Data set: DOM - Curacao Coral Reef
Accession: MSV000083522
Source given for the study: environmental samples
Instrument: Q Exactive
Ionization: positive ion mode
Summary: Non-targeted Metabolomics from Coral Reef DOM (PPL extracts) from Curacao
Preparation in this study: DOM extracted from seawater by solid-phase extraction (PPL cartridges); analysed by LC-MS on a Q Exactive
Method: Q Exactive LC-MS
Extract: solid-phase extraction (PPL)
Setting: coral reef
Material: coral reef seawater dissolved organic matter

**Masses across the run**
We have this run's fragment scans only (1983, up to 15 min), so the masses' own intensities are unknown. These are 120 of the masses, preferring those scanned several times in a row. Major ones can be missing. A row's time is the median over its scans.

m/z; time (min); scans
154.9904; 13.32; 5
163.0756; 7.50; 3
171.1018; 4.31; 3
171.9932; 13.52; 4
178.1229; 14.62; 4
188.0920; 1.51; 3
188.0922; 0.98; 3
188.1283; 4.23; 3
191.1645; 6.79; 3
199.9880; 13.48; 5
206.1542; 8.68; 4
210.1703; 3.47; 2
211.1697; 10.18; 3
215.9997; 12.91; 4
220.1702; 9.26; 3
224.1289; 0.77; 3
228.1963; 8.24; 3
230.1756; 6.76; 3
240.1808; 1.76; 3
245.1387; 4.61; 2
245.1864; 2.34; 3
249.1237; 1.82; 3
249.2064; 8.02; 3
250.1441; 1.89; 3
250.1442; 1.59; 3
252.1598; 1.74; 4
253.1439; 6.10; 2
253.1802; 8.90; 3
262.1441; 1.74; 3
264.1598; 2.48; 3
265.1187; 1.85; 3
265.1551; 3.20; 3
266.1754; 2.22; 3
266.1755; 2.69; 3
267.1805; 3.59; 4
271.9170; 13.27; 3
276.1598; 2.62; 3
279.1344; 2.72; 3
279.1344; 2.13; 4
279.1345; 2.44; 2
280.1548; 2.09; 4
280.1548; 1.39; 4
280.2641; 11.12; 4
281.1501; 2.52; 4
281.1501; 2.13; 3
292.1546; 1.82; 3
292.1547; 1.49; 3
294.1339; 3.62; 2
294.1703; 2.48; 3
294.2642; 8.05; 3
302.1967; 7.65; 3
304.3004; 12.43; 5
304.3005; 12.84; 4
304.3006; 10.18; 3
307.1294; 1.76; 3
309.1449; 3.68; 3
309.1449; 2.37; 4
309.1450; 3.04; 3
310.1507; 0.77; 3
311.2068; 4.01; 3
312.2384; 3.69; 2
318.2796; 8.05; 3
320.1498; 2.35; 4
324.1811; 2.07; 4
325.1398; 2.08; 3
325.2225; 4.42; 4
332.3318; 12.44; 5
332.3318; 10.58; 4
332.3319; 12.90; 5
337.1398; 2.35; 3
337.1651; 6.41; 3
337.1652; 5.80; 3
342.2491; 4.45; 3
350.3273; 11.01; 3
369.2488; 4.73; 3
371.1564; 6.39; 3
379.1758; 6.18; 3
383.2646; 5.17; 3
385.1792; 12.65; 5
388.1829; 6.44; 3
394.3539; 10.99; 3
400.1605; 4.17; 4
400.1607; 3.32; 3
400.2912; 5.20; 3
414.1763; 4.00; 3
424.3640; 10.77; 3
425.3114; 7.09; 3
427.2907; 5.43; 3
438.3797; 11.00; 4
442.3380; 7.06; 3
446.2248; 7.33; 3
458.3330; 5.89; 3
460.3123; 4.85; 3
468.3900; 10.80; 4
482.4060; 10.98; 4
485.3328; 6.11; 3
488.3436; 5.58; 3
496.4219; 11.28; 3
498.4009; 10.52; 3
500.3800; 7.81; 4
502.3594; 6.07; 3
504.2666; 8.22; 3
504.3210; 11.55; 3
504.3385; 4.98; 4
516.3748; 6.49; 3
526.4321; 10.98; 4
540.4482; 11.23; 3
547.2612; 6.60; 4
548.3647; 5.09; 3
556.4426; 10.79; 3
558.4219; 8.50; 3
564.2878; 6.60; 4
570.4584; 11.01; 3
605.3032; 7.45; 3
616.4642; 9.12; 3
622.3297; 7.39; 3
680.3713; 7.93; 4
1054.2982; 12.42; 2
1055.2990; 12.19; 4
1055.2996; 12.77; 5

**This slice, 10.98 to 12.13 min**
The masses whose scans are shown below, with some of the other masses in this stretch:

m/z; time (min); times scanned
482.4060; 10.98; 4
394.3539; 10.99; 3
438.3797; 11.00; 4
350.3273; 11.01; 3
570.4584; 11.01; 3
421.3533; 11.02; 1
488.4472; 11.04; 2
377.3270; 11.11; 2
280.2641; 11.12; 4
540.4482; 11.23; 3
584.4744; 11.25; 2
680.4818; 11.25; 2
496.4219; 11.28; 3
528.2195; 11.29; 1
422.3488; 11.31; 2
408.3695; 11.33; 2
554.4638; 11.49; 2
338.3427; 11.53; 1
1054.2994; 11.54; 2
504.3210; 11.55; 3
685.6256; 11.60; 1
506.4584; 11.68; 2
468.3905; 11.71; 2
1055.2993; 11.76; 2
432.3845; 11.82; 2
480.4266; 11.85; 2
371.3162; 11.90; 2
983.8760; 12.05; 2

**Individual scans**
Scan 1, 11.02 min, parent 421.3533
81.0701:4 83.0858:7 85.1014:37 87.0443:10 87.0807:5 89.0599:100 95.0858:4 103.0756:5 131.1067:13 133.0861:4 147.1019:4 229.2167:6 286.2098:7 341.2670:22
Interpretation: C23H49O6+; most likely C23H48O6 as [M+H]+. No structure assigned. (p = 0.85). Likely class: Organooxygen compounds.
Annotated peaks: 229.2167: C14H29O2+; 131.1067: C7H15O2+; 103.0756: C5H11O2+; 87.0807: C5H11O+; 87.0443: C4H7O2+; 85.1014: C6H13+; 83.0858: C6H11+; 81.0701: C6H9+

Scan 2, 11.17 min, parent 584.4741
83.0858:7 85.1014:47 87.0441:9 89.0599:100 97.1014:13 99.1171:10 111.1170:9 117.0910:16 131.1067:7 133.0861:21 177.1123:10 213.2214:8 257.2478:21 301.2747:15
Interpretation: [M+NH4]+ of C30H62O9; a weak lead is CCCCCCCCOCCOCCOCCOCCOCCOCCOCCOCCOCCCCCC or something close to it. (p = 0.52). Likely class: Organooxygen compounds.
Annotated peaks: 301.2747: C18H37O3+; 257.2478: C16H33O2+; 213.2214: C14H29O+; 177.1123: C8H17O4+; 133.0861: C6H13O3+; 131.1067: C7H15O2+; 117.0910: C6H13O2+; 111.1170: C8H15+; 99.1171: C7H15+; 97.1014: C7H13+; 89.0599: C4H9O2+; 87.0441: C4H7O2+; 85.1014: C6H13+; 83.0858: C6H11+

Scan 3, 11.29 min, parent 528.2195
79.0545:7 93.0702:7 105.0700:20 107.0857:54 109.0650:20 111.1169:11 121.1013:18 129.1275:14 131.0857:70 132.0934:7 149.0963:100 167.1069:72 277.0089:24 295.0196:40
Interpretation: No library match. Formula candidates: C23H34N3O11+ 0.52. Top candidate: [M+H]+ of C23H33N3O11. Under C23H34N3O11+: peaks explained: 295.0196 C11H7N2O8+, 167.1069 C10H15O2+, 149.0963 C10H13O+, 131.0857 C10H11+, 129.1275 C8H17O+, 121.1013 C9H13+, 111.1169 C8H15+, 109.0650 C7H9O+, 107.0857 C8H11+, 105.0700 C8H9+, 93.0702 C7H9+, 79.0545 C6H7+.

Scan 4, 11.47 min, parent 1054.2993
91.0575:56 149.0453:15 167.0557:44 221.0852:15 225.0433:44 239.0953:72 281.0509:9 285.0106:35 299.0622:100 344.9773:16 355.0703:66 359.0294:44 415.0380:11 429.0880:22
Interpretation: Reads as siloxane background ion. (p = 0.95)

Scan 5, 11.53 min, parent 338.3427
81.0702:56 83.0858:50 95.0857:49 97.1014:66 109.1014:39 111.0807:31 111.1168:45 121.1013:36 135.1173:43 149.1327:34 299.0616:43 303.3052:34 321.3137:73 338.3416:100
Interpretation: Composition C22H44NO+; not identified further. (p = 1.00).
Annotated peaks: 338.3416: precursor; 303.3052: C22H39+; 149.1327: C11H17+; 135.1173: C10H15+; 121.1013: C9H13+; 111.1168: C8H15+; 111.0807: C7H11O+; 109.1014: C8H13+; 97.1014: C7H13+; 95.0857: C7H11+; 83.0858: C6H11+; 81.0702: C6H9+

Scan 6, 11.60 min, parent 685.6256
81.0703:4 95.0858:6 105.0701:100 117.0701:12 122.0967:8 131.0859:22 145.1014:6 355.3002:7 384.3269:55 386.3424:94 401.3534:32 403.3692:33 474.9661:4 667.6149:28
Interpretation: C44H81N2O3+; most likely C44H80N2O3 as [M+H]+. No structure assigned. (p = 0.82). Likely class: Fatty Acyls.
Annotated peaks: 667.6149: C44H79N2O2+; 403.3692: C26H47N2O+; 401.3534: C26H45N2O+; 386.3424: C26H44NO+; 384.3269: C26H42NO+; 355.3002: C25H39O+; 145.1014: C11H13+; 131.0859: C10H11+; 122.0967: C8H12N+; 117.0701: C9H9+; 105.0701: C8H9+; 95.0858: C7H11+; 81.0703: C6H9+

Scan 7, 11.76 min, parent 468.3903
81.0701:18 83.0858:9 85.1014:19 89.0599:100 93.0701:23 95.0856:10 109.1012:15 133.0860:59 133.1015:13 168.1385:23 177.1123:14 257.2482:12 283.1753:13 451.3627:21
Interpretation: Composition C24H54NO7+; not identified further. (p = 0.97). Likely class: Organooxygen compounds.
Annotated peaks: 451.3627: C24H51O7+; 283.1753: C12H27O7+; 257.2482: C16H33O2+; 168.1385: C10H18NO+; 133.1015: C10H13+; 109.1012: C8H13+; 95.0856: C7H11+; 93.0701: C7H9+; 85.1014: C6H13+; 83.0858: C6H11+; 81.0701: C6H9+

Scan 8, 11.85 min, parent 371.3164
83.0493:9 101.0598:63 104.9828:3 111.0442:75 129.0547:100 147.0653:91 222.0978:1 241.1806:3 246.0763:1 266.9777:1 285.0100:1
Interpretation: Di(2-ethylhexyl) adipate, C22H42O4, [M+H]+, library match (level 2). SMILES C(C)C(CCCC)COC(=O)CCCCC(=O)OCC(CC)CCCC.
Annotated peaks: 241.1806: C14H25O3+; 147.0653: C6H11O4+; 129.0547: C6H9O3+; 111.0442: C6H7O2+; 101.0598: C5H9O2+; 83.0493: C5H7O+

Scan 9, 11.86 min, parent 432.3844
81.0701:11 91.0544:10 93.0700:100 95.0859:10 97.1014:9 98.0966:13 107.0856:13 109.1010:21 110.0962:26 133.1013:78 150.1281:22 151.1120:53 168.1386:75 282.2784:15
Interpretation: C28H50NO2+; most likely C28H49NO2 as [M+H]+. No structure assigned. (p = 0.77).
Annotated peaks: 282.2784: C18H36NO+; 168.1386: C10H18NO+; 151.1120: C10H15O+; 150.1281: C10H16N+; 133.1013: C10H13+; 110.0962: C7H12N+; 109.1010: C8H13+; 107.0856: C8H11+; 98.0966: C6H12N+; 97.1014: C7H13+; 95.0859: C7H11+; 93.0700: C7H9+; 91.0544: C7H7+; 81.0701: C6H9+

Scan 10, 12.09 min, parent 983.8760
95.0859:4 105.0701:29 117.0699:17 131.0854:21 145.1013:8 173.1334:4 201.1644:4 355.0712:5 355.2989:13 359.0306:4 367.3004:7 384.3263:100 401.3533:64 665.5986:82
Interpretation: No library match. No formula scored well. By mass alone: 145.1013 C11H13+, 131.0854 C10H11+, 117.0699 C9H9+, 105.0701 C8H9+.

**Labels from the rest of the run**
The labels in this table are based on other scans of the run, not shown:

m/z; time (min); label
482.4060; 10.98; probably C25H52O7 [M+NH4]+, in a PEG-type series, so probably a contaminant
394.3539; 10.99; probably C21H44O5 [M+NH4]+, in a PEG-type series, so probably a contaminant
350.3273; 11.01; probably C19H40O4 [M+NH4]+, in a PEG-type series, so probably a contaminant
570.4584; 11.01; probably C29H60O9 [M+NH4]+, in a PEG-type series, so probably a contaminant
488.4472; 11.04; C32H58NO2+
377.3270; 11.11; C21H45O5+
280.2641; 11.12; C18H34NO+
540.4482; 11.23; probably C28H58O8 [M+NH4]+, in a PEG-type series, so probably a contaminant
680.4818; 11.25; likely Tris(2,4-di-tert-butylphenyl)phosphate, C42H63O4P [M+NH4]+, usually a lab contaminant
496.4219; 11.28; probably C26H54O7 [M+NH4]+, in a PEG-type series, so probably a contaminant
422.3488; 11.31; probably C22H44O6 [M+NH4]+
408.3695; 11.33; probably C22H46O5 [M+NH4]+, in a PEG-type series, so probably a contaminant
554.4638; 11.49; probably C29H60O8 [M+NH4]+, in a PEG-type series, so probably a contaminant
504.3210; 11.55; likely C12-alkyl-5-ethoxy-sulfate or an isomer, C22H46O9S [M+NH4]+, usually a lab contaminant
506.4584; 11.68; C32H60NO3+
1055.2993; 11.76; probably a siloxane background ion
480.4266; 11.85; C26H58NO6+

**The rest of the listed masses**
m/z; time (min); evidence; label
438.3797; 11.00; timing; probably [M+NH4]+ of the molecule that gives 421.3533 (C23H48O6)
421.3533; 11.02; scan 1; probably C23H48O6 [M+H]+
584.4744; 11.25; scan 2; tentatively CCCCCCCCOCCOCCOCCOCCOCCOCCOCCOCCOCCCCCC or an isomer, C30H62O9 [M+NH4]+, usually a lab contaminant
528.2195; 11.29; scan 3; not assigned
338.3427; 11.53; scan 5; C22H44NO+
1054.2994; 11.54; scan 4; probably a siloxane background ion
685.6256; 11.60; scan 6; probably C44H80N2O3 [M+H]+
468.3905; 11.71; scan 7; C24H54NO7+
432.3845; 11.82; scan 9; probably C28H49NO2 [M+H]+
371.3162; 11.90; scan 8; putatively Di(2-ethylhexyl) adipate, C22H42O4 [M+H]+, usually a lab contaminant
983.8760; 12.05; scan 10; not assigned

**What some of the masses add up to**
- At 11.02 min, 2 masses probably come from one molecule, C23H48O6: 421.3533 [M+H]+ and 438.3797 [M+NH4]+.